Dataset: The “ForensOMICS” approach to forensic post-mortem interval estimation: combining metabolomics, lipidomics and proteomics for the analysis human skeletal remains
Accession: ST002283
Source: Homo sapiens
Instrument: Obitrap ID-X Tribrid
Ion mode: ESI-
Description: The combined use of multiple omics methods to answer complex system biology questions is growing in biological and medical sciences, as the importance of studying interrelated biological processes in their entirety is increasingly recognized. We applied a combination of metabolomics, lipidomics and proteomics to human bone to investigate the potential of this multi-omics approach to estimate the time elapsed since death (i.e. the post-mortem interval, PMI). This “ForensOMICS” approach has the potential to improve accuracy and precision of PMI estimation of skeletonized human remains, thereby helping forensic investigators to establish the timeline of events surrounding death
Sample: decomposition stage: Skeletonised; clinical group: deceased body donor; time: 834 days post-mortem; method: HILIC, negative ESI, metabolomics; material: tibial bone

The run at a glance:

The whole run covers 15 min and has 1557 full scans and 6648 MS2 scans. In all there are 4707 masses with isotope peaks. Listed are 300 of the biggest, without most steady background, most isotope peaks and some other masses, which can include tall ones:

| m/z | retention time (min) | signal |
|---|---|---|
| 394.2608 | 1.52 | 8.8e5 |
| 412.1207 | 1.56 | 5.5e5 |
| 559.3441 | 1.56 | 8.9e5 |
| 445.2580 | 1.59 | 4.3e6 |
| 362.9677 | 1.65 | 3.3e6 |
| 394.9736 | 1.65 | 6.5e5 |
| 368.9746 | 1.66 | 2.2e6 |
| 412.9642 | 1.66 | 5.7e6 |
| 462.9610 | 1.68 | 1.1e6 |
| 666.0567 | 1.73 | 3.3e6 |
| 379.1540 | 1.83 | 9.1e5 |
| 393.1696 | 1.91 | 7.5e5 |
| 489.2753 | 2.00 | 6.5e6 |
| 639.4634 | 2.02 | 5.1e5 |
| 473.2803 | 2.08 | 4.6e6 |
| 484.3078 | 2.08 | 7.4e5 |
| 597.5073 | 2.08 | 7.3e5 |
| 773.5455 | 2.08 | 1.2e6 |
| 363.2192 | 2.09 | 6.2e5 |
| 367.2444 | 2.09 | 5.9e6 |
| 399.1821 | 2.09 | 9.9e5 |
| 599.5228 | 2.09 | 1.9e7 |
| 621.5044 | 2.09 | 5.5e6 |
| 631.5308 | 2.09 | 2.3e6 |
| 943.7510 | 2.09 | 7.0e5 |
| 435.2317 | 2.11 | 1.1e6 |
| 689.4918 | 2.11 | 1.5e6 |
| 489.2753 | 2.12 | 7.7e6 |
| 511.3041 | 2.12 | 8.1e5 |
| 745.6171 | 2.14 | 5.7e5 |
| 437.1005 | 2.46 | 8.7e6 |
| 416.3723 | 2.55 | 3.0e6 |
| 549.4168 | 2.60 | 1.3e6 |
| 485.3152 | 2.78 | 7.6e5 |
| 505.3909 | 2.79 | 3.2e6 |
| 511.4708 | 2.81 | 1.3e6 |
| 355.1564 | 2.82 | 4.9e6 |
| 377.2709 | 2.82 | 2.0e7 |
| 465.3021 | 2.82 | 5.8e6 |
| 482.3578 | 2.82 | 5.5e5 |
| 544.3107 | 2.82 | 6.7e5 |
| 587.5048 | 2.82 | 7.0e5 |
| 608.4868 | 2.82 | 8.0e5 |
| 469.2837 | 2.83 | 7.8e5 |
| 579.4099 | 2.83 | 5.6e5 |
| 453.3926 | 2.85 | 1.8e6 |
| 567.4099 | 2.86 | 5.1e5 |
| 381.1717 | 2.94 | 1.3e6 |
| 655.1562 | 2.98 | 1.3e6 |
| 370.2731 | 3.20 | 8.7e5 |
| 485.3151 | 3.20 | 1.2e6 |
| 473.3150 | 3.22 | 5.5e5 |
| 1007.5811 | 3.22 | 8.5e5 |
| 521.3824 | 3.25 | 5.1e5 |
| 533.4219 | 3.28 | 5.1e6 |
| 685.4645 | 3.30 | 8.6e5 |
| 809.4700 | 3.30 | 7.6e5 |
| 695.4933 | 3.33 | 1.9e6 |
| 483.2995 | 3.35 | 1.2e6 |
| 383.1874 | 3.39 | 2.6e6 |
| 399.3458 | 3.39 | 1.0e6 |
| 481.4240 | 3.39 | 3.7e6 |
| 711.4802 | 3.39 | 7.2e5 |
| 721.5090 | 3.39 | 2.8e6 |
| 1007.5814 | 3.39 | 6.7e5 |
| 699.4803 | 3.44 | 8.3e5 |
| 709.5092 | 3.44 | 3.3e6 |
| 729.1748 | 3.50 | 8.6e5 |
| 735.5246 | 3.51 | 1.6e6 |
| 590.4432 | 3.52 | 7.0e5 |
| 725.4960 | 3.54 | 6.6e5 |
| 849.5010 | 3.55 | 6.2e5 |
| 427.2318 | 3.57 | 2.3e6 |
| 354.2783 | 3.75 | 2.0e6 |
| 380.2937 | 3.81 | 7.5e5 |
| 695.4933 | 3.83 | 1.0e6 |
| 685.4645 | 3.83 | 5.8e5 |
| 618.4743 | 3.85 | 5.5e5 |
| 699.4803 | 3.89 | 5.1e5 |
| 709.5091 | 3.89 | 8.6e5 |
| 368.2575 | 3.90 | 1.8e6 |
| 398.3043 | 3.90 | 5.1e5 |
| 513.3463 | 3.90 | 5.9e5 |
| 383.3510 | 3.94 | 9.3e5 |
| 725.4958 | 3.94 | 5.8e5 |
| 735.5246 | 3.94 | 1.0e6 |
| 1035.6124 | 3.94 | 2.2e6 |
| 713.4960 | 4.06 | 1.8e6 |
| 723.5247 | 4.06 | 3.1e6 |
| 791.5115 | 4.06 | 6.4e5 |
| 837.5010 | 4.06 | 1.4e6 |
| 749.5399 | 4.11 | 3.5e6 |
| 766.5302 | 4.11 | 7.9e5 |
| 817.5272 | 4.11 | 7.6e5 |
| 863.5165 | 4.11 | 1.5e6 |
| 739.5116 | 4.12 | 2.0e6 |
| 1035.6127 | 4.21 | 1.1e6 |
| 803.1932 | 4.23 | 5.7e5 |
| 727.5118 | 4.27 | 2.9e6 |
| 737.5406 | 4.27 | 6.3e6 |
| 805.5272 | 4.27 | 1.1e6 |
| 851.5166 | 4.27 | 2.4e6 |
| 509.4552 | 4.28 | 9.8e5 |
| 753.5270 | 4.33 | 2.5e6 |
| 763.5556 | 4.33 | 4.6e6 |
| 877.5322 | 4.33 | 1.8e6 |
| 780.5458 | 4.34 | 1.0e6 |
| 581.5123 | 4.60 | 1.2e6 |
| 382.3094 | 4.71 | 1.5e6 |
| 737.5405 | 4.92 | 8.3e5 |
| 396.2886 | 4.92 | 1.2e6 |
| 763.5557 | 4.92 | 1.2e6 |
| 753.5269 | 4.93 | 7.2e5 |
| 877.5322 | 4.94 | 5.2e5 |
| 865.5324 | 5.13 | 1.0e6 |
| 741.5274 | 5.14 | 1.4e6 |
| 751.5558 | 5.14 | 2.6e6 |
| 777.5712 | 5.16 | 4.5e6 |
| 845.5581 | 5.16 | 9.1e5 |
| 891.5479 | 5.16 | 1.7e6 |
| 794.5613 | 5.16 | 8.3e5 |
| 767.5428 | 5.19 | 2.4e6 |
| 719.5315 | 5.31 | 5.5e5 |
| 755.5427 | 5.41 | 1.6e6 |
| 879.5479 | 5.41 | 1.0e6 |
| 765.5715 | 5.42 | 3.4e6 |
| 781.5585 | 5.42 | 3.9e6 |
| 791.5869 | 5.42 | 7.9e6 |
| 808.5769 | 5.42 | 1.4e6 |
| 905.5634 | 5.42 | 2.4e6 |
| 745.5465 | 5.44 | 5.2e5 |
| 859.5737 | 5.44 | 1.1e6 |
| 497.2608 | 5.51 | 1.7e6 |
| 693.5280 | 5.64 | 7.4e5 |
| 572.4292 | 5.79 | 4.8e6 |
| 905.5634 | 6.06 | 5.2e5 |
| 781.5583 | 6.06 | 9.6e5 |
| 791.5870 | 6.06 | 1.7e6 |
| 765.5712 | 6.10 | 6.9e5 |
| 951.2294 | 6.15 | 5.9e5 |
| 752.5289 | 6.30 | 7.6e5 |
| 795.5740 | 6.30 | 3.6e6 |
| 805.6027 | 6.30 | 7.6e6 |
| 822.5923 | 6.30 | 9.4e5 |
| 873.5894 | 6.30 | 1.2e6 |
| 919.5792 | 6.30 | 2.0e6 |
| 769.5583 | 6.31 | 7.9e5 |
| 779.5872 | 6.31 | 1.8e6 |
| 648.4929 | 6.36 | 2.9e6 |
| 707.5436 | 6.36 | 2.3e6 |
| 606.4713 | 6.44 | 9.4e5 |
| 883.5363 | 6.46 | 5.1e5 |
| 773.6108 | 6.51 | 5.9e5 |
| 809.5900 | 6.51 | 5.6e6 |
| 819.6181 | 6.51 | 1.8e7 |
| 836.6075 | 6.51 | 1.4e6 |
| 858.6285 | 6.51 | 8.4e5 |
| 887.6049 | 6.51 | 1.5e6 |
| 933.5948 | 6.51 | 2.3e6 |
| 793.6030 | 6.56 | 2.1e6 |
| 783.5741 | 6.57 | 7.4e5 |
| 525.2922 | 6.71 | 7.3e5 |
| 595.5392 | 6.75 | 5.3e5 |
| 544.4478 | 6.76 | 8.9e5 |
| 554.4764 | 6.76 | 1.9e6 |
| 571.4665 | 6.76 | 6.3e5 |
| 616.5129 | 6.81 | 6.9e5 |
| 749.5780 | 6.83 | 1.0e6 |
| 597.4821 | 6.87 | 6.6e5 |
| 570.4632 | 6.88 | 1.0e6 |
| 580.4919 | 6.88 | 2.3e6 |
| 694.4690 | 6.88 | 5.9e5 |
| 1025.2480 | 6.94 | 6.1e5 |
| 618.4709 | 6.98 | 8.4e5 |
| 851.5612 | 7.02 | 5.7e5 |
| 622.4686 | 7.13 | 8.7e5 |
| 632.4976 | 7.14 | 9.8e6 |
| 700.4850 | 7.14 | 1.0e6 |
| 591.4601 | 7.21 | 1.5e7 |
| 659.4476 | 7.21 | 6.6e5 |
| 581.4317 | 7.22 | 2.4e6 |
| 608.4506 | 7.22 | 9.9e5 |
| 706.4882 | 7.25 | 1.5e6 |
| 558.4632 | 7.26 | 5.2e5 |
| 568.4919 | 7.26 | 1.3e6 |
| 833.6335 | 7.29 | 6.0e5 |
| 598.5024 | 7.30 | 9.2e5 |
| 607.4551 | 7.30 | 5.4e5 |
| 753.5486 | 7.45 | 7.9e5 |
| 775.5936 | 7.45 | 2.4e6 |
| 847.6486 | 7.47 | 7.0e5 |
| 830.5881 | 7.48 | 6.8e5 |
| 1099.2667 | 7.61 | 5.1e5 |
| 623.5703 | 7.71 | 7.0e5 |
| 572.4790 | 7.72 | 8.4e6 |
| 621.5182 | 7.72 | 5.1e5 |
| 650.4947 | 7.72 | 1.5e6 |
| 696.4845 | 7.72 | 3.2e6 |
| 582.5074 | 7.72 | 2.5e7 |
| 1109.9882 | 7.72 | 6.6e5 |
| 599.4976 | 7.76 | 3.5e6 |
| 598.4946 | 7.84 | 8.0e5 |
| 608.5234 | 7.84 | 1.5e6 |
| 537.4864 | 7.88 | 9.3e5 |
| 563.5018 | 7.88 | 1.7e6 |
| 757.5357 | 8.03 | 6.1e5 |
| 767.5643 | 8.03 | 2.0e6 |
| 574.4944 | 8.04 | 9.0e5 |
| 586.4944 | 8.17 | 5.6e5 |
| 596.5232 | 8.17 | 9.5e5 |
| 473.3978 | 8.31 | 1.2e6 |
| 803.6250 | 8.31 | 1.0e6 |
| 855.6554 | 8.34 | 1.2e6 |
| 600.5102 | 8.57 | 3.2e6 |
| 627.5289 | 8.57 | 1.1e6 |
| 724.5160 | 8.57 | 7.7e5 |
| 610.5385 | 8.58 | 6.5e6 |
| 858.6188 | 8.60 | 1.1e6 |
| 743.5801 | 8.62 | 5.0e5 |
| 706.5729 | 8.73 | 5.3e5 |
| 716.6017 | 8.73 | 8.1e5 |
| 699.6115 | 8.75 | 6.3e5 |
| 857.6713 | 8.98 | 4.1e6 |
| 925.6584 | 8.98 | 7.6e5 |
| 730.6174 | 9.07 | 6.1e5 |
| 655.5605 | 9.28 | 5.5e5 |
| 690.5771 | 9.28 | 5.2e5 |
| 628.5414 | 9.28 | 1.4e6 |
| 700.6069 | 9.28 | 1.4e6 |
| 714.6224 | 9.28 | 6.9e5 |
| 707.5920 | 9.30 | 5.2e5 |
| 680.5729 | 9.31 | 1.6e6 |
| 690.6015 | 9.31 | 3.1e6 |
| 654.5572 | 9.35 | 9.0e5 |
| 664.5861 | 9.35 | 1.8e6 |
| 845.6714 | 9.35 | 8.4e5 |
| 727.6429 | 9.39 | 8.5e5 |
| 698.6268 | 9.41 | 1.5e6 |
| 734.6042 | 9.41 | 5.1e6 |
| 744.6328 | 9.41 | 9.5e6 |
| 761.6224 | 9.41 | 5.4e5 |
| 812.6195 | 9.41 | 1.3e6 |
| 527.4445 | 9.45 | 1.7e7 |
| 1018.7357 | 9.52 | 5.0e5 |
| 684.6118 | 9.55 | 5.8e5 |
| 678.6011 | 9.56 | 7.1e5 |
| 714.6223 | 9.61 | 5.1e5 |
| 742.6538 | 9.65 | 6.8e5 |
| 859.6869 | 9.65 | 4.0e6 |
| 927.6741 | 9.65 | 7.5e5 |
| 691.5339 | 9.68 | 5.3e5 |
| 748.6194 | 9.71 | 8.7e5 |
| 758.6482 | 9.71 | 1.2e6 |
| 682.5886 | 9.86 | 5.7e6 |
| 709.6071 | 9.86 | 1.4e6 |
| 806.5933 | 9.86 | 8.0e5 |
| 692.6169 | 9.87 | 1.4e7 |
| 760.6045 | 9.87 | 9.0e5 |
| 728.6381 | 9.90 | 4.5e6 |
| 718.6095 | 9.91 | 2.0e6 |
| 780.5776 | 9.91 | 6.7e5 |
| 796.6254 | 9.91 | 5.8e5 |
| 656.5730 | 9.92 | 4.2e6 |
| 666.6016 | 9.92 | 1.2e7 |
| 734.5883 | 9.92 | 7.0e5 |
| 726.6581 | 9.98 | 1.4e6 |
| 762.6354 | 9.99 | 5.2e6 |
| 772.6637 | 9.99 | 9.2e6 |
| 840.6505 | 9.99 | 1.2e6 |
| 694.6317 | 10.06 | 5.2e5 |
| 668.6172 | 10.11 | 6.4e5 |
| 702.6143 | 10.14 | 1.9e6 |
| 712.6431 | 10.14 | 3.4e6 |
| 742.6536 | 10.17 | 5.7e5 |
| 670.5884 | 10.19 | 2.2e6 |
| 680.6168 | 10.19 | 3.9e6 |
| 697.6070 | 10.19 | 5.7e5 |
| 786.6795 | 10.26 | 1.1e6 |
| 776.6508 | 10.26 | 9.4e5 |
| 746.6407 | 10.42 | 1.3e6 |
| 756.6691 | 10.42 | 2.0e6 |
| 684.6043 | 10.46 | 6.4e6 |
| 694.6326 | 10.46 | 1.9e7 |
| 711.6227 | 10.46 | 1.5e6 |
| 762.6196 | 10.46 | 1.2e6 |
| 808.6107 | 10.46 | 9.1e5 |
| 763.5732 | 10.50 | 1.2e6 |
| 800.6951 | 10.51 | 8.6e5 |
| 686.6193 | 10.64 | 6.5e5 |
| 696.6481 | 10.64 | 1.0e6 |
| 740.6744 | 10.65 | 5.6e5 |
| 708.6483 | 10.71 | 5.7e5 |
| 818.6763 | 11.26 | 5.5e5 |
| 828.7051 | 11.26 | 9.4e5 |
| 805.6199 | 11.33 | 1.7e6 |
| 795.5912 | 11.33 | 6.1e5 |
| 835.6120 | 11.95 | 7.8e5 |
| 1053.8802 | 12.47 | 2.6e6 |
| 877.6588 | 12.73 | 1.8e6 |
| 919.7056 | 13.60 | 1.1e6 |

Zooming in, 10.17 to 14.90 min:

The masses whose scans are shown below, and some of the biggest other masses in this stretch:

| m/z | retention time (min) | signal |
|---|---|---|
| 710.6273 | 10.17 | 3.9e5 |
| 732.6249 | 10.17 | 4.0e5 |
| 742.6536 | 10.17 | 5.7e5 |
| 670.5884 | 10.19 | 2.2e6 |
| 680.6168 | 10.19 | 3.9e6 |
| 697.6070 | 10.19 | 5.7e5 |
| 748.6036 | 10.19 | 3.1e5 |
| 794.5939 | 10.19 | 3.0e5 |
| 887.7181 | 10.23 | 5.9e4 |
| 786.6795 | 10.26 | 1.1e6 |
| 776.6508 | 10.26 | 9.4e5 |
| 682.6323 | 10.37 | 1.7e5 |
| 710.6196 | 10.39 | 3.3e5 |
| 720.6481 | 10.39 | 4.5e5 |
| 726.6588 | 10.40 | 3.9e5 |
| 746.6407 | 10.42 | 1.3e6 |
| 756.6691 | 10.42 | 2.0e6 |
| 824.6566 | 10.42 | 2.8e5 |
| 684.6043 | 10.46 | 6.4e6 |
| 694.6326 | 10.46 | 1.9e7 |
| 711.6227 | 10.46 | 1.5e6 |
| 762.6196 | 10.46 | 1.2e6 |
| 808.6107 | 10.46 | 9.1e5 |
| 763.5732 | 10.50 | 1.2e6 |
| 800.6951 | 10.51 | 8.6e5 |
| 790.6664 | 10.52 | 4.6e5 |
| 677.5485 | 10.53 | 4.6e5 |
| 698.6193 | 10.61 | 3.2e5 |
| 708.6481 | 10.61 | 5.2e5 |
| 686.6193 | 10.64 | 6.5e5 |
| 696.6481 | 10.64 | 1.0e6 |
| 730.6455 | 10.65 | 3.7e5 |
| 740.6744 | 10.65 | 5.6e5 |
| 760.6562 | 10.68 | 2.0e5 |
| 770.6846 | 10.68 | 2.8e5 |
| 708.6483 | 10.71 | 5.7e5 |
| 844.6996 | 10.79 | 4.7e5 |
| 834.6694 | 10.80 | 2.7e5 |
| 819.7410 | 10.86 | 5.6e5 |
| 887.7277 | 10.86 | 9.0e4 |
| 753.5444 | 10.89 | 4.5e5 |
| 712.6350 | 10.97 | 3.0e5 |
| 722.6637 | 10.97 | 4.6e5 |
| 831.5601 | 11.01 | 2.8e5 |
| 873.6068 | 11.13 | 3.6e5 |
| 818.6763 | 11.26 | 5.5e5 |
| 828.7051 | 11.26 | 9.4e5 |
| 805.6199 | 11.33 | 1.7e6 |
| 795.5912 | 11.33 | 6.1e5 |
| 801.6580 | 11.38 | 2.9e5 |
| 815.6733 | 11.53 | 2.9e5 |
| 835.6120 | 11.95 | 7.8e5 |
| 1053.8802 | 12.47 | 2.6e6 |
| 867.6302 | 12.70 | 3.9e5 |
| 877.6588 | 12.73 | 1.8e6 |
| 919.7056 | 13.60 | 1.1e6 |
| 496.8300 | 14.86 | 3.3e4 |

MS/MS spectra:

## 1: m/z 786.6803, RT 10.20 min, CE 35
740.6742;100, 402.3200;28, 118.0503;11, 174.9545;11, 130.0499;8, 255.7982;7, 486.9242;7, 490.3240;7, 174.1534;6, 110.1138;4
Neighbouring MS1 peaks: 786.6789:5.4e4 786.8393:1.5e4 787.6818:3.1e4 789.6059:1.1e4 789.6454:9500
Ion formula C46H92NO8-; adduct and structure open. Class: Sphingolipids.
Peaks: 118.0503: C4H8NO3-; 130.0499: C5H8NO3-; 402.3200: C22H44NO5-; 740.6742: C45H90NO6- (loss of CH2O2)

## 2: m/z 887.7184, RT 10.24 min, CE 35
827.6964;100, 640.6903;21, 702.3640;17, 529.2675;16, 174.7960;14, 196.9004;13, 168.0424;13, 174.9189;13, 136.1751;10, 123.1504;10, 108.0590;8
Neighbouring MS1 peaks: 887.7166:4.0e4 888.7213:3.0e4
sphingomyelin; SM 44:1;O2; C49H99N2O6P; [M+HCOO]-.
Peaks: 168.0424: C4H11NO4P-; 827.6964: C48H96N2O6P- (loss of C2H4O2)

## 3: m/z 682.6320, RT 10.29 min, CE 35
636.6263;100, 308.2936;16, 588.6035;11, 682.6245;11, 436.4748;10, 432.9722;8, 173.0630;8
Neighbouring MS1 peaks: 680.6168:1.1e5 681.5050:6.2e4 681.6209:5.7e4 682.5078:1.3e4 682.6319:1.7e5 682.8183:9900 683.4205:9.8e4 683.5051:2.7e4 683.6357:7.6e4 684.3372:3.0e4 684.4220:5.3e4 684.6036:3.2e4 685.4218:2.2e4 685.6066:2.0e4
Ion formula C42H84NO5-; adduct and structure open. Class: Sphingolipids.
Peaks: 308.2936: C20H38NO-; 588.6035: C40H78NO- (loss of C2H6O4); 636.6263: C41H82NO3- (loss of CH2O2)

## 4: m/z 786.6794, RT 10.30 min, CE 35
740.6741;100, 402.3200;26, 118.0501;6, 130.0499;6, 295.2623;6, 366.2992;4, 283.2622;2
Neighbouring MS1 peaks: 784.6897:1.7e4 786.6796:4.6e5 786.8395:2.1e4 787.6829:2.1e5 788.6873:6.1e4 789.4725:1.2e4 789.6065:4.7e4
Ion formula C46H92NO8-; adduct and structure open. Class: Sphingolipids.
Peaks: 118.0501: C4H8NO3-; 130.0499: C5H8NO3-; 295.2623: C19H35O2-; 402.3200: C22H44NO5-; 740.6741: C45H90NO6- (loss of CH2O2)

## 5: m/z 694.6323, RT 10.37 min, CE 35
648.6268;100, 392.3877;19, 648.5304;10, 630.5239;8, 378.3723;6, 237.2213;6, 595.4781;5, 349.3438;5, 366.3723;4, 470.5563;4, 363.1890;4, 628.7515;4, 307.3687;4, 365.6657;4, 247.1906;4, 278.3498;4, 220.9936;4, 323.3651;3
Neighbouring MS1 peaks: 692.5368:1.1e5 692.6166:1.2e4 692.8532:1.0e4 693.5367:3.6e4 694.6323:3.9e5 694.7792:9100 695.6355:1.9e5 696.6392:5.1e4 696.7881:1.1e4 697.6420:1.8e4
Ion formula C43H84NO5-; adduct and structure open. Class: Sphingolipids.
Peaks: 237.2213: C16H29O-; 349.3438: C24H45O-; 366.3723: C24H48NO-; 378.3723: C25H48NO-; 392.3877: C26H50NO-; 648.6268: C42H82NO3- (loss of CH2O2)

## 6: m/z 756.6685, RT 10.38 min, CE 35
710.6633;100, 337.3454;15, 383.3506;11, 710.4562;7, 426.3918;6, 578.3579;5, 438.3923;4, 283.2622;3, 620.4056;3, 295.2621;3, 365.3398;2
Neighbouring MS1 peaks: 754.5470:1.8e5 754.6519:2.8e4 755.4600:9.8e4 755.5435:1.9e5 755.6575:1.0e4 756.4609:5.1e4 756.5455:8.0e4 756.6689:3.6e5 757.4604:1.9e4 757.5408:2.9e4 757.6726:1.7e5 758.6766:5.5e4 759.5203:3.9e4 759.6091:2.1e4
Ion formula C45H90NO7-; adduct and structure open. Class: Sphingolipids.
Peaks: 337.3454: C23H45O-; 383.3506: C24H47O3-; 426.3918: C26H52NO3-; 438.3923: C27H52NO3-; 710.6633: C44H88NO5- (loss of CH2O2)

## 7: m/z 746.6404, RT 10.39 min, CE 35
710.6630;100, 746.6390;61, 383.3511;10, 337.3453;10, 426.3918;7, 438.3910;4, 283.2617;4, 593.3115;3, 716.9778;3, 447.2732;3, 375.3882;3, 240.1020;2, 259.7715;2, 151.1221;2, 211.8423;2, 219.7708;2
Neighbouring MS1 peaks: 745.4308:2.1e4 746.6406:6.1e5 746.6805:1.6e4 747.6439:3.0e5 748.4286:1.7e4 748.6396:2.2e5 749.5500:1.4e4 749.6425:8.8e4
Elutes with scan 6, and the two masses fit one molecule, C44H89NO5, as [M+HCOO]- there and [M+Cl]- here. [M+Cl]- of Cer 44:0;O4, C44H89NO5.
Peaks: 337.3453: C23H45O-; 383.3511: C24H47O3-; 426.3918: C26H52NO3-; 710.6630: C44H88NO5- (loss of HCl); 746.6390: precursor

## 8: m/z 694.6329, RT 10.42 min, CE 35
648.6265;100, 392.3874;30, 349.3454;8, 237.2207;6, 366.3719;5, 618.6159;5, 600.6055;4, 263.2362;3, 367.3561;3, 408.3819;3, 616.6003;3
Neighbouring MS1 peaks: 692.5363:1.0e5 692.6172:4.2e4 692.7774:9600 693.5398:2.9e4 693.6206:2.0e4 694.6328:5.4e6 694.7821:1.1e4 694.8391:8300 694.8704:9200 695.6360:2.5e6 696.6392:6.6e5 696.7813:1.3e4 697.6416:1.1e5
Ion formula C43H84NO5-; adduct and structure open. Class: Sphingolipids.
Peaks: 237.2207: C16H29O-; 349.3454: C24H45O-; 366.3719: C24H48NO-; 392.3874: C26H50NO-; 600.6055: C41H78NO- (loss of C2H6O4); 618.6159: C41H80NO2- (loss of C2H4O3); 648.6265: C42H82NO3- (loss of CH2O2)

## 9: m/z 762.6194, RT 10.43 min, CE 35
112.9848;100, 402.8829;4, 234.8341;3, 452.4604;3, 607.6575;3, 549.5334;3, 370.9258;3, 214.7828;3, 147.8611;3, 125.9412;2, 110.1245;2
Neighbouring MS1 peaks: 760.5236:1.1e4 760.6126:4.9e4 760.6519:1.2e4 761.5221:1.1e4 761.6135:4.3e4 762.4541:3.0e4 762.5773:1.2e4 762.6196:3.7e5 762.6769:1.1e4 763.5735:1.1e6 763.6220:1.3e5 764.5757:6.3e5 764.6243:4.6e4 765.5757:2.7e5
Elutes with scan 5, and the two masses fit one molecule, C42H83NO3, as [M+HCOO]- there and [M+HCOO+HCOONa]- here. That would make the ion C44H85NNaO7-.
Peaks: 112.9848: C2H2NaO4-

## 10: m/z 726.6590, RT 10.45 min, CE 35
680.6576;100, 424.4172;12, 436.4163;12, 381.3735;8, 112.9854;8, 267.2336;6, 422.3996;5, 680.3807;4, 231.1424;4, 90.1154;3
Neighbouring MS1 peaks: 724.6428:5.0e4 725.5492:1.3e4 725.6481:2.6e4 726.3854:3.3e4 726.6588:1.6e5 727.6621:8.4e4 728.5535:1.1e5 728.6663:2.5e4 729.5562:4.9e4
Likely formula C43H87NO4 ([M+HCOO]-, ion C44H88NO6-). Class: Sphingolipids.
Peaks: 267.2336: C17H31O2-; 381.3735: C25H49O2-; 422.3996: C27H52NO2-; 424.4172: C27H54NO2-; 436.4163: C28H54NO2-; 680.6576: C43H86NO4- (loss of CH2O2)

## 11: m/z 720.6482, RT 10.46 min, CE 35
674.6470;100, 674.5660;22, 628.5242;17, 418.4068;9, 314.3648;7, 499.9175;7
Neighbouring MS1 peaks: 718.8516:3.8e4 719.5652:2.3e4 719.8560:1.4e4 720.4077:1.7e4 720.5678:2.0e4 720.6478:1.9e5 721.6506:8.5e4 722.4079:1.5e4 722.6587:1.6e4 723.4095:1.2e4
[M+HCOO]- of Cer 44:2;O2, C44H85NO3.
Peaks: 418.4068: C28H52NO-; 674.6470: C44H84NO3- (loss of CH2O2)

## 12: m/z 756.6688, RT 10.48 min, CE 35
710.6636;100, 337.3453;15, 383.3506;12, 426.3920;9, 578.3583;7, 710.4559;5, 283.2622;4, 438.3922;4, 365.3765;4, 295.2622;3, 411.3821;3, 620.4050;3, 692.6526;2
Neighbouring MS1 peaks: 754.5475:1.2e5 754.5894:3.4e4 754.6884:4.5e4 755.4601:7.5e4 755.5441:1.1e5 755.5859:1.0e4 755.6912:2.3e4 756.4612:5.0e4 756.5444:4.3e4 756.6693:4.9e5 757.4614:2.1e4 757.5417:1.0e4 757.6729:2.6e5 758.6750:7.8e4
Appears at about the same time as scan 7, and the two masses fit one molecule, C44H89NO5, as [M+Cl]- there and [M+HCOO]- here. That would make the ion C45H90NO7-.
Peaks: 337.3453: C23H45O-; 383.3506: C24H47O3-; 426.3920: C26H52NO3-; 710.6636: C44H88NO5- (loss of CH2O2)

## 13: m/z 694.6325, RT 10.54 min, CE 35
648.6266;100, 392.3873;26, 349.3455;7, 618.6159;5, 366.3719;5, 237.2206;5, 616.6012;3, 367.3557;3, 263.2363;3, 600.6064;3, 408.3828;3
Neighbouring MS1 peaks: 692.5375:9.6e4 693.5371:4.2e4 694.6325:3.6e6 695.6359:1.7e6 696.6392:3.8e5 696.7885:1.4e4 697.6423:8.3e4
Ion formula C43H84NO5-; adduct and structure open. Class: Sphingolipids.
Peaks: 237.2206: C16H29O-; 349.3455: C24H45O-; 366.3719: C24H48NO-; 392.3873: C26H50NO-; 618.6159: C41H80NO2- (loss of C2H4O3); 648.6266: C42H82NO3- (loss of CH2O2)

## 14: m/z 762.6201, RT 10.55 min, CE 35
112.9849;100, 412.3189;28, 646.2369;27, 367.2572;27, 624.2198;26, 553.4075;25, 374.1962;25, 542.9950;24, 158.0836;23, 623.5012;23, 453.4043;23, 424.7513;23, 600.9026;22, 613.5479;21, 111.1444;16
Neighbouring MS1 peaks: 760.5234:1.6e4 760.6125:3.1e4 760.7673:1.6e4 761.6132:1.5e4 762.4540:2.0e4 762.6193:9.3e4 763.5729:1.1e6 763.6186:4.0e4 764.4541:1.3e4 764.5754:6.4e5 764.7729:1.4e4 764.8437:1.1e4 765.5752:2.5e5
Appears at about the same time as scan 5, and the two masses fit one molecule, C42H83NO3, as [M+HCOO]- there and [M+HCOO+HCOONa]- here. So this ion is probably C44H85NNaO7-.
Peaks: 112.9849: C2H2NaO4-; 453.4043: C30H54NaO-; 613.5479: C39H74NaO3-

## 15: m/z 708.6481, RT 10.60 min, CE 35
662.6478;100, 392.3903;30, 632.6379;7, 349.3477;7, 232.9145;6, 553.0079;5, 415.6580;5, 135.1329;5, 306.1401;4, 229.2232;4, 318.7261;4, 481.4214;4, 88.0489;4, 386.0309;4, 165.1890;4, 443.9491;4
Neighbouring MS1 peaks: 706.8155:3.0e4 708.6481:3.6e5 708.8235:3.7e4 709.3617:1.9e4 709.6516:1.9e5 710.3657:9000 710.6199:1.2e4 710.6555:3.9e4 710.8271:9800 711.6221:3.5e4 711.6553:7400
Likely formula C43H85NO3 ([M+HCOO]-, ion C44H86NO5-). Class: Sphingolipids.
Peaks: 349.3477: C24H45O-; 392.3903: C26H50NO-; 481.4214: C30H57O4-; 632.6379: C42H82NO2- (loss of C2H4O3); 662.6478: C43H84NO3- (loss of CH2O2)

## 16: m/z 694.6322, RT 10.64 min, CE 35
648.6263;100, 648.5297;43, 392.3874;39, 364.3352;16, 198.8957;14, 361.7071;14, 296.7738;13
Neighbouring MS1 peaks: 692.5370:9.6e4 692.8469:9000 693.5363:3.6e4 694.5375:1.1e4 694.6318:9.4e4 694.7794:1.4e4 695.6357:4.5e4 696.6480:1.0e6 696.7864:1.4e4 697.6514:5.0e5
Ion formula C43H84NO5-; adduct and structure open. Class: Sphingolipids.
Peaks: 392.3874: C26H50NO-; 648.6263: C42H82NO3- (loss of CH2O2)

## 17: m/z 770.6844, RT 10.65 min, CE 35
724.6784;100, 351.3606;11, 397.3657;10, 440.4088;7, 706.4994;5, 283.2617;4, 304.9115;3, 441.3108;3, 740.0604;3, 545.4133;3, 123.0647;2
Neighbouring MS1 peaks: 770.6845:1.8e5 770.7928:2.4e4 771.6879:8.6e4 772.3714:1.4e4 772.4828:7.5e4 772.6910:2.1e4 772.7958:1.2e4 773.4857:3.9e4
Ion formula C46H92NO7-; adduct and structure open. Class: Sphingolipids.
Peaks: 283.2617: C18H35O2-; 351.3606: C24H47O-; 397.3657: C25H49O3-; 440.4088: C27H54NO3-; 724.6784: C45H90NO5- (loss of CH2O2)

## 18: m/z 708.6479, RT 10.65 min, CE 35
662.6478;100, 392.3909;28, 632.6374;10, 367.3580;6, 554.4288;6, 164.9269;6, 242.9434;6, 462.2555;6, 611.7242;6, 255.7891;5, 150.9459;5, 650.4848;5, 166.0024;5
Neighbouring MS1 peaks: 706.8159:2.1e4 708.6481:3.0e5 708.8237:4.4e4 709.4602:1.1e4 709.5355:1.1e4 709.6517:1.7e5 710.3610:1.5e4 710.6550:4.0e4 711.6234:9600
Likely formula C43H85NO3 ([M+HCOO]-, ion C44H86NO5-). Class: Sphingolipids.
Peaks: 367.3580: C24H47O2-; 392.3909: C26H50NO-; 632.6374: C42H82NO2- (loss of C2H4O3); 662.6478: C43H84NO3- (loss of CH2O2)

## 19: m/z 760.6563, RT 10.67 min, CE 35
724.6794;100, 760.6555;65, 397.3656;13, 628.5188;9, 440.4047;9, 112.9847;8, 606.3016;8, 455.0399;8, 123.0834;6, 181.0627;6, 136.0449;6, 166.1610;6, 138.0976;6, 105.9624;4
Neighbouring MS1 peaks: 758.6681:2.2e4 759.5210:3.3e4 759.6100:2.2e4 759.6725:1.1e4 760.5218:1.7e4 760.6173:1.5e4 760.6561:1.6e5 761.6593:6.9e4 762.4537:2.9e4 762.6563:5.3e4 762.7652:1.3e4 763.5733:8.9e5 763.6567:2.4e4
Neutral losses: HCl to 724.6794.

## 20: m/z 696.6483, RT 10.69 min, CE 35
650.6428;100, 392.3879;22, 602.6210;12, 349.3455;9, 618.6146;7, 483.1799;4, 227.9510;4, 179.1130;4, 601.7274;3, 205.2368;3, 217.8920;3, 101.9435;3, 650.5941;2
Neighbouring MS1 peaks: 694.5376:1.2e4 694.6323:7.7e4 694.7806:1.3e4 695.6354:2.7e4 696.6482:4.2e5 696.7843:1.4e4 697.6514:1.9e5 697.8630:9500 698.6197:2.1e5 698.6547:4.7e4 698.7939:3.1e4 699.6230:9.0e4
Ion formula C43H86NO5-; adduct and structure open. Class: Sphingolipids.
Peaks: 349.3455: C24H45O-; 392.3879: C26H50NO-; 602.6210: C41H80NO- (loss of C2H6O4); 618.6146: C41H80NO2- (loss of C2H6O3); 650.6428: C42H84NO3- (loss of CH2O2)

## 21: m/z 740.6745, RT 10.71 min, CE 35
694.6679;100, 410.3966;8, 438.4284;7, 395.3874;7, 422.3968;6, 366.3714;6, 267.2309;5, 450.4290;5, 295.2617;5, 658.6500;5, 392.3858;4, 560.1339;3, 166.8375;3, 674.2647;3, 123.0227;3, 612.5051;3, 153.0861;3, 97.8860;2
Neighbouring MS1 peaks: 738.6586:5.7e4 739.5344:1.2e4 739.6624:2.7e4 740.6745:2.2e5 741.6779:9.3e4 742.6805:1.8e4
Ion formula C45H90NO6-; adduct and structure open. Class: Sphingolipids.
Peaks: 267.2309: C17H31O2-; 295.2617: C19H35O2-; 366.3714: C24H48NO-; 395.3874: C26H51O2-; 410.3966: C26H52NO2-; 422.3968: C27H52NO2-; 438.4284: C28H56NO2-; 450.4290: C29H56NO2-; 658.6500: C44H84NO2-; 694.6679: C44H88NO4- (loss of CH2O2)

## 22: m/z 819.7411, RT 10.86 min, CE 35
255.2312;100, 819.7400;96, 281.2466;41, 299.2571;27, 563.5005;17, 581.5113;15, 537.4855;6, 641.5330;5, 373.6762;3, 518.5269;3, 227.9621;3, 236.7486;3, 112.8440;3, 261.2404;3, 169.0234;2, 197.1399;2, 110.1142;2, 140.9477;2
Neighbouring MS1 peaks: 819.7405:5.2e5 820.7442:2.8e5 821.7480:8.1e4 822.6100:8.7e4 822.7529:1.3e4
Tentatively 9-(9-hexadecanoyloxyoctadecanoyloxy)octadecanoic acid, CCCCCCCCCCCCCCCC(=O)OC(CCCCCCCCC)CCCCCCCC(=O)OC(CCCCCCCCC)CCCCCCCC(=O)O or a related isomer (C52H100O6, [M-H]-).
Candidates for C52H100O6 [M-H]-, with the chance of each: 9-(9-hexadecanoyloxyoctadecanoyloxy)octadecanoic acid, CCCCCCCCCCCCCCCC(=O)OC(CCCCCCCCC)CCCCCCCC(=O)OC(CCCCCCCCC)CCCCCCCC(=O)O (0.13); none of these (0.87)
Peaks: 255.2312: C16H31O2-; 281.2466: C18H33O2-; 299.2571: C18H35O3-; 537.4855: C34H65O4-; 563.5005: C36H67O4-; 581.5113: C36H69O5-; 819.7400: precursor

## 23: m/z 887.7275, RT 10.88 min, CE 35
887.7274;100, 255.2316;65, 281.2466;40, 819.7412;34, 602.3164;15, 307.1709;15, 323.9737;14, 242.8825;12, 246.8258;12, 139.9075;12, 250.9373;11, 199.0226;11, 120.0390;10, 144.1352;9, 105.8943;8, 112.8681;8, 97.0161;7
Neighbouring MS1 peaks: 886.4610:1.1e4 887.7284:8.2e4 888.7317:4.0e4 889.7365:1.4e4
Appears at about the same time as scan 22, and the two masses fit one molecule, C52H100O6, as [M-H]- there and [M-H+HCOONa]- here. So this ion is probably C53H100NaO8-.
Peaks: 255.2316: C16H31O2-; 307.1709: C21H23O2-; 887.7274: precursor

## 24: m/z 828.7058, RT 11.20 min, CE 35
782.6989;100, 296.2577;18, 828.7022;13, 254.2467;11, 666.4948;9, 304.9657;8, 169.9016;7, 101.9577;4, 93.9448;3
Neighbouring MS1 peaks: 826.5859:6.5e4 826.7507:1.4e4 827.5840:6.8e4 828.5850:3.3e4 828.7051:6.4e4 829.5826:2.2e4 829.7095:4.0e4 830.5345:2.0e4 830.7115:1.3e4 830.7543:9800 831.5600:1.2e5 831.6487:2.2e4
Ion formula C52H94NO6-; adduct and structure open.
Peaks: 254.2467: C16H32NO-; 296.2577: C18H34NO2-; 782.6989: C51H92NO4- (loss of CH2O2); 828.7022: precursor

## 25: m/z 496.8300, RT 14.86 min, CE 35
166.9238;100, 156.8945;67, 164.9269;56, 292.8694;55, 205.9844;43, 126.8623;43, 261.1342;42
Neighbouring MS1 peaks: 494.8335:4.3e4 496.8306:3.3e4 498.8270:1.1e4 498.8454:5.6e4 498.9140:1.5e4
Likely inorganic or metal-containing ion.

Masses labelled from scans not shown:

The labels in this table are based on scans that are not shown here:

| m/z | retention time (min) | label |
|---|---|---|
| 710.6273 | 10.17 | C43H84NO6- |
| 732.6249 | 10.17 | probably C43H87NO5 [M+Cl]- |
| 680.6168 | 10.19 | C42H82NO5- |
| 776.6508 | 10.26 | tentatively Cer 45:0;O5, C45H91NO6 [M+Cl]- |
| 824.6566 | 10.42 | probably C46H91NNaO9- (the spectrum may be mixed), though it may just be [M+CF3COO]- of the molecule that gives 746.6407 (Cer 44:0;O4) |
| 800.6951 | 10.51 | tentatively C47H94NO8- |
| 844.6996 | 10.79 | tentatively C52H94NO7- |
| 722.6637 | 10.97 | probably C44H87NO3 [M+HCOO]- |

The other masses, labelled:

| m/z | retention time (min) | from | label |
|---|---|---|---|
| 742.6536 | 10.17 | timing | probably [M+HCOO]- of the molecule that gives 732.6249 (C43H87NO5) |
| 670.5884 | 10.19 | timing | probably [M+Cl]- of the molecule that gives 680.6168 (C41H81NO3) |
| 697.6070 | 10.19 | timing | probably [M+NO3]- of the molecule that gives 680.6168 (C41H81NO3) |
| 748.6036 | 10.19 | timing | probably [M+HCOO+HCOONa]- of the molecule that gives 680.6168 (C41H81NO3) |
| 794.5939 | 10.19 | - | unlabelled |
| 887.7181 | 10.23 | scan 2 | SM 44:1;O2, C49H99N2O6P [M+HCOO]- |
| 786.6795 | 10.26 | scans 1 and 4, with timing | probably [M+HCOO]- of the molecule that gives 776.6508 (tentatively Cer 45:0;O5) |
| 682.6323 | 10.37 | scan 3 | C42H84NO5- |
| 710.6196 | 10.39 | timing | probably [M+Cl]- of the molecule that gives 720.6481 (Cer 44:2;O2) |
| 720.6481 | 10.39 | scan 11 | Cer 44:2;O2, C44H85NO3 [M+HCOO]- |
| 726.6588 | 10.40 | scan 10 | probably C43H87NO4 [M+HCOO]- |
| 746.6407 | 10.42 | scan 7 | Cer 44:0;O4, C44H89NO5 [M+Cl]- |
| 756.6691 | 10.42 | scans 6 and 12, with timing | probably [M+HCOO]- of the molecule that gives 746.6407 (Cer 44:0;O4) |
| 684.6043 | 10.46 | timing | probably [M+Cl]- of the molecule that gives 694.6326 (C42H83NO3) |
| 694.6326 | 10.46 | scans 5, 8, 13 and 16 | C43H84NO5-, which with 684.6043, 711.6227 and 762.6196 fits [M+HCOO]- of C42H83NO3 |
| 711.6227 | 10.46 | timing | probably [M+NO3]- of the molecule that gives 694.6326 (C42H83NO3) |
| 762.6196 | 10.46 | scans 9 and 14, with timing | probably [M+HCOO+HCOONa]- of the molecule that gives 694.6326 (C42H83NO3) |
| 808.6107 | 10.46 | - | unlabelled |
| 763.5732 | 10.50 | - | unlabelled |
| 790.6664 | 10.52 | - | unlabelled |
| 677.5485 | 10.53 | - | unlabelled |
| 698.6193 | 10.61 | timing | probably [M+Cl]- of the molecule that gives 708.6481 (C43H85NO3) |
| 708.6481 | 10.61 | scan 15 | probably C43H85NO3 [M+HCOO]- |
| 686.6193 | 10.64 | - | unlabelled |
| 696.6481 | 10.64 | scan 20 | C43H86NO5- |
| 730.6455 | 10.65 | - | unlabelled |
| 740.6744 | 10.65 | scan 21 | C45H90NO6- |
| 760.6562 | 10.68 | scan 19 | unlabelled |
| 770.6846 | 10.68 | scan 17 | C46H92NO7- |
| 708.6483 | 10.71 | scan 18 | probably C43H85NO3 [M+HCOO]- |
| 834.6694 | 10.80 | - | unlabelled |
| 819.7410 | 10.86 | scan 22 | tentatively 9-(9-hexadecanoyloxyoctadecanoyloxy)octadecanoic acid or an isomer, C52H100O6 [M-H]- |
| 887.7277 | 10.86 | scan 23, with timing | probably [M-H+HCOONa]- of the molecule that gives 819.7410 (C52H100O6) |
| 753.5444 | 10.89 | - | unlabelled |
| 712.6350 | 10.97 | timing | probably [M+Cl]- of the molecule that gives 722.6637 (C44H87NO3) |
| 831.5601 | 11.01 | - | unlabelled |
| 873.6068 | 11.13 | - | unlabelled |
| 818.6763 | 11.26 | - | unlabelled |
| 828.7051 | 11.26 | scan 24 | C52H94NO6- |
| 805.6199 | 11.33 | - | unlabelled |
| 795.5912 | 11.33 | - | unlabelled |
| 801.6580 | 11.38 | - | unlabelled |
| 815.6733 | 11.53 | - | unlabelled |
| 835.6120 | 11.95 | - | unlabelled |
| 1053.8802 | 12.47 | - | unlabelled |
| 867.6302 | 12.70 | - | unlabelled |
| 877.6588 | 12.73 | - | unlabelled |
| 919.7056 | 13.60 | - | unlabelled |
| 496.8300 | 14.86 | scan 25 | probably an inorganic or metal-containing ion |

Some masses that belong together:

- At 10.17 min, 2 masses probably come from one molecule, C43H87NO5: 732.6249 [M+Cl]- and 742.6536 [M+HCOO]-.
- At 10.19 min, 4 masses probably come from one molecule, C41H81NO3: 680.6168 [M+HCOO]-, 670.5884 [M+Cl]-, 697.6070 [M+NO3]- and 748.6036 [M+HCOO+HCOONa]-.
- At 10.26 min, 2 masses probably come from one molecule, tentatively Cer 45:0;O5 (C45H91NO6): 776.6508 [M+Cl]- and 786.6795 [M+HCOO]-.
- At 10.39 min, 2 masses probably come from one molecule, Cer 44:2;O2 (C44H85NO3): 720.6481 [M+HCOO]- and 710.6196 [M+Cl]-.
- At 10.42 min, 2 masses probably come from one molecule, Cer 44:0;O4 (C44H89NO5): 746.6407 [M+Cl]- and 756.6691 [M+HCOO]-.
- At 10.46 min, 4 masses probably come from one molecule, C42H83NO3: 694.6326 [M+HCOO]-, 684.6043 [M+Cl]-, 711.6227 [M+NO3]- and 762.6196 [M+HCOO+HCOONa]-.
- At 10.61 min, 2 masses probably come from one molecule, C43H85NO3: 708.6481 [M+HCOO]- and 698.6193 [M+Cl]-.
- At 10.86 min, 2 masses probably come from one molecule, tentatively 9-(9-hexadecanoyloxyoctadecanoyloxy)octadecanoic acid or an isomer (C52H100O6): 819.7410 [M-H]- and 887.7277 [M-H+HCOONa]-.
- At 10.97 min, 2 masses probably come from one molecule, C44H87NO3: 722.6637 [M+HCOO]- and 712.6350 [M+Cl]-.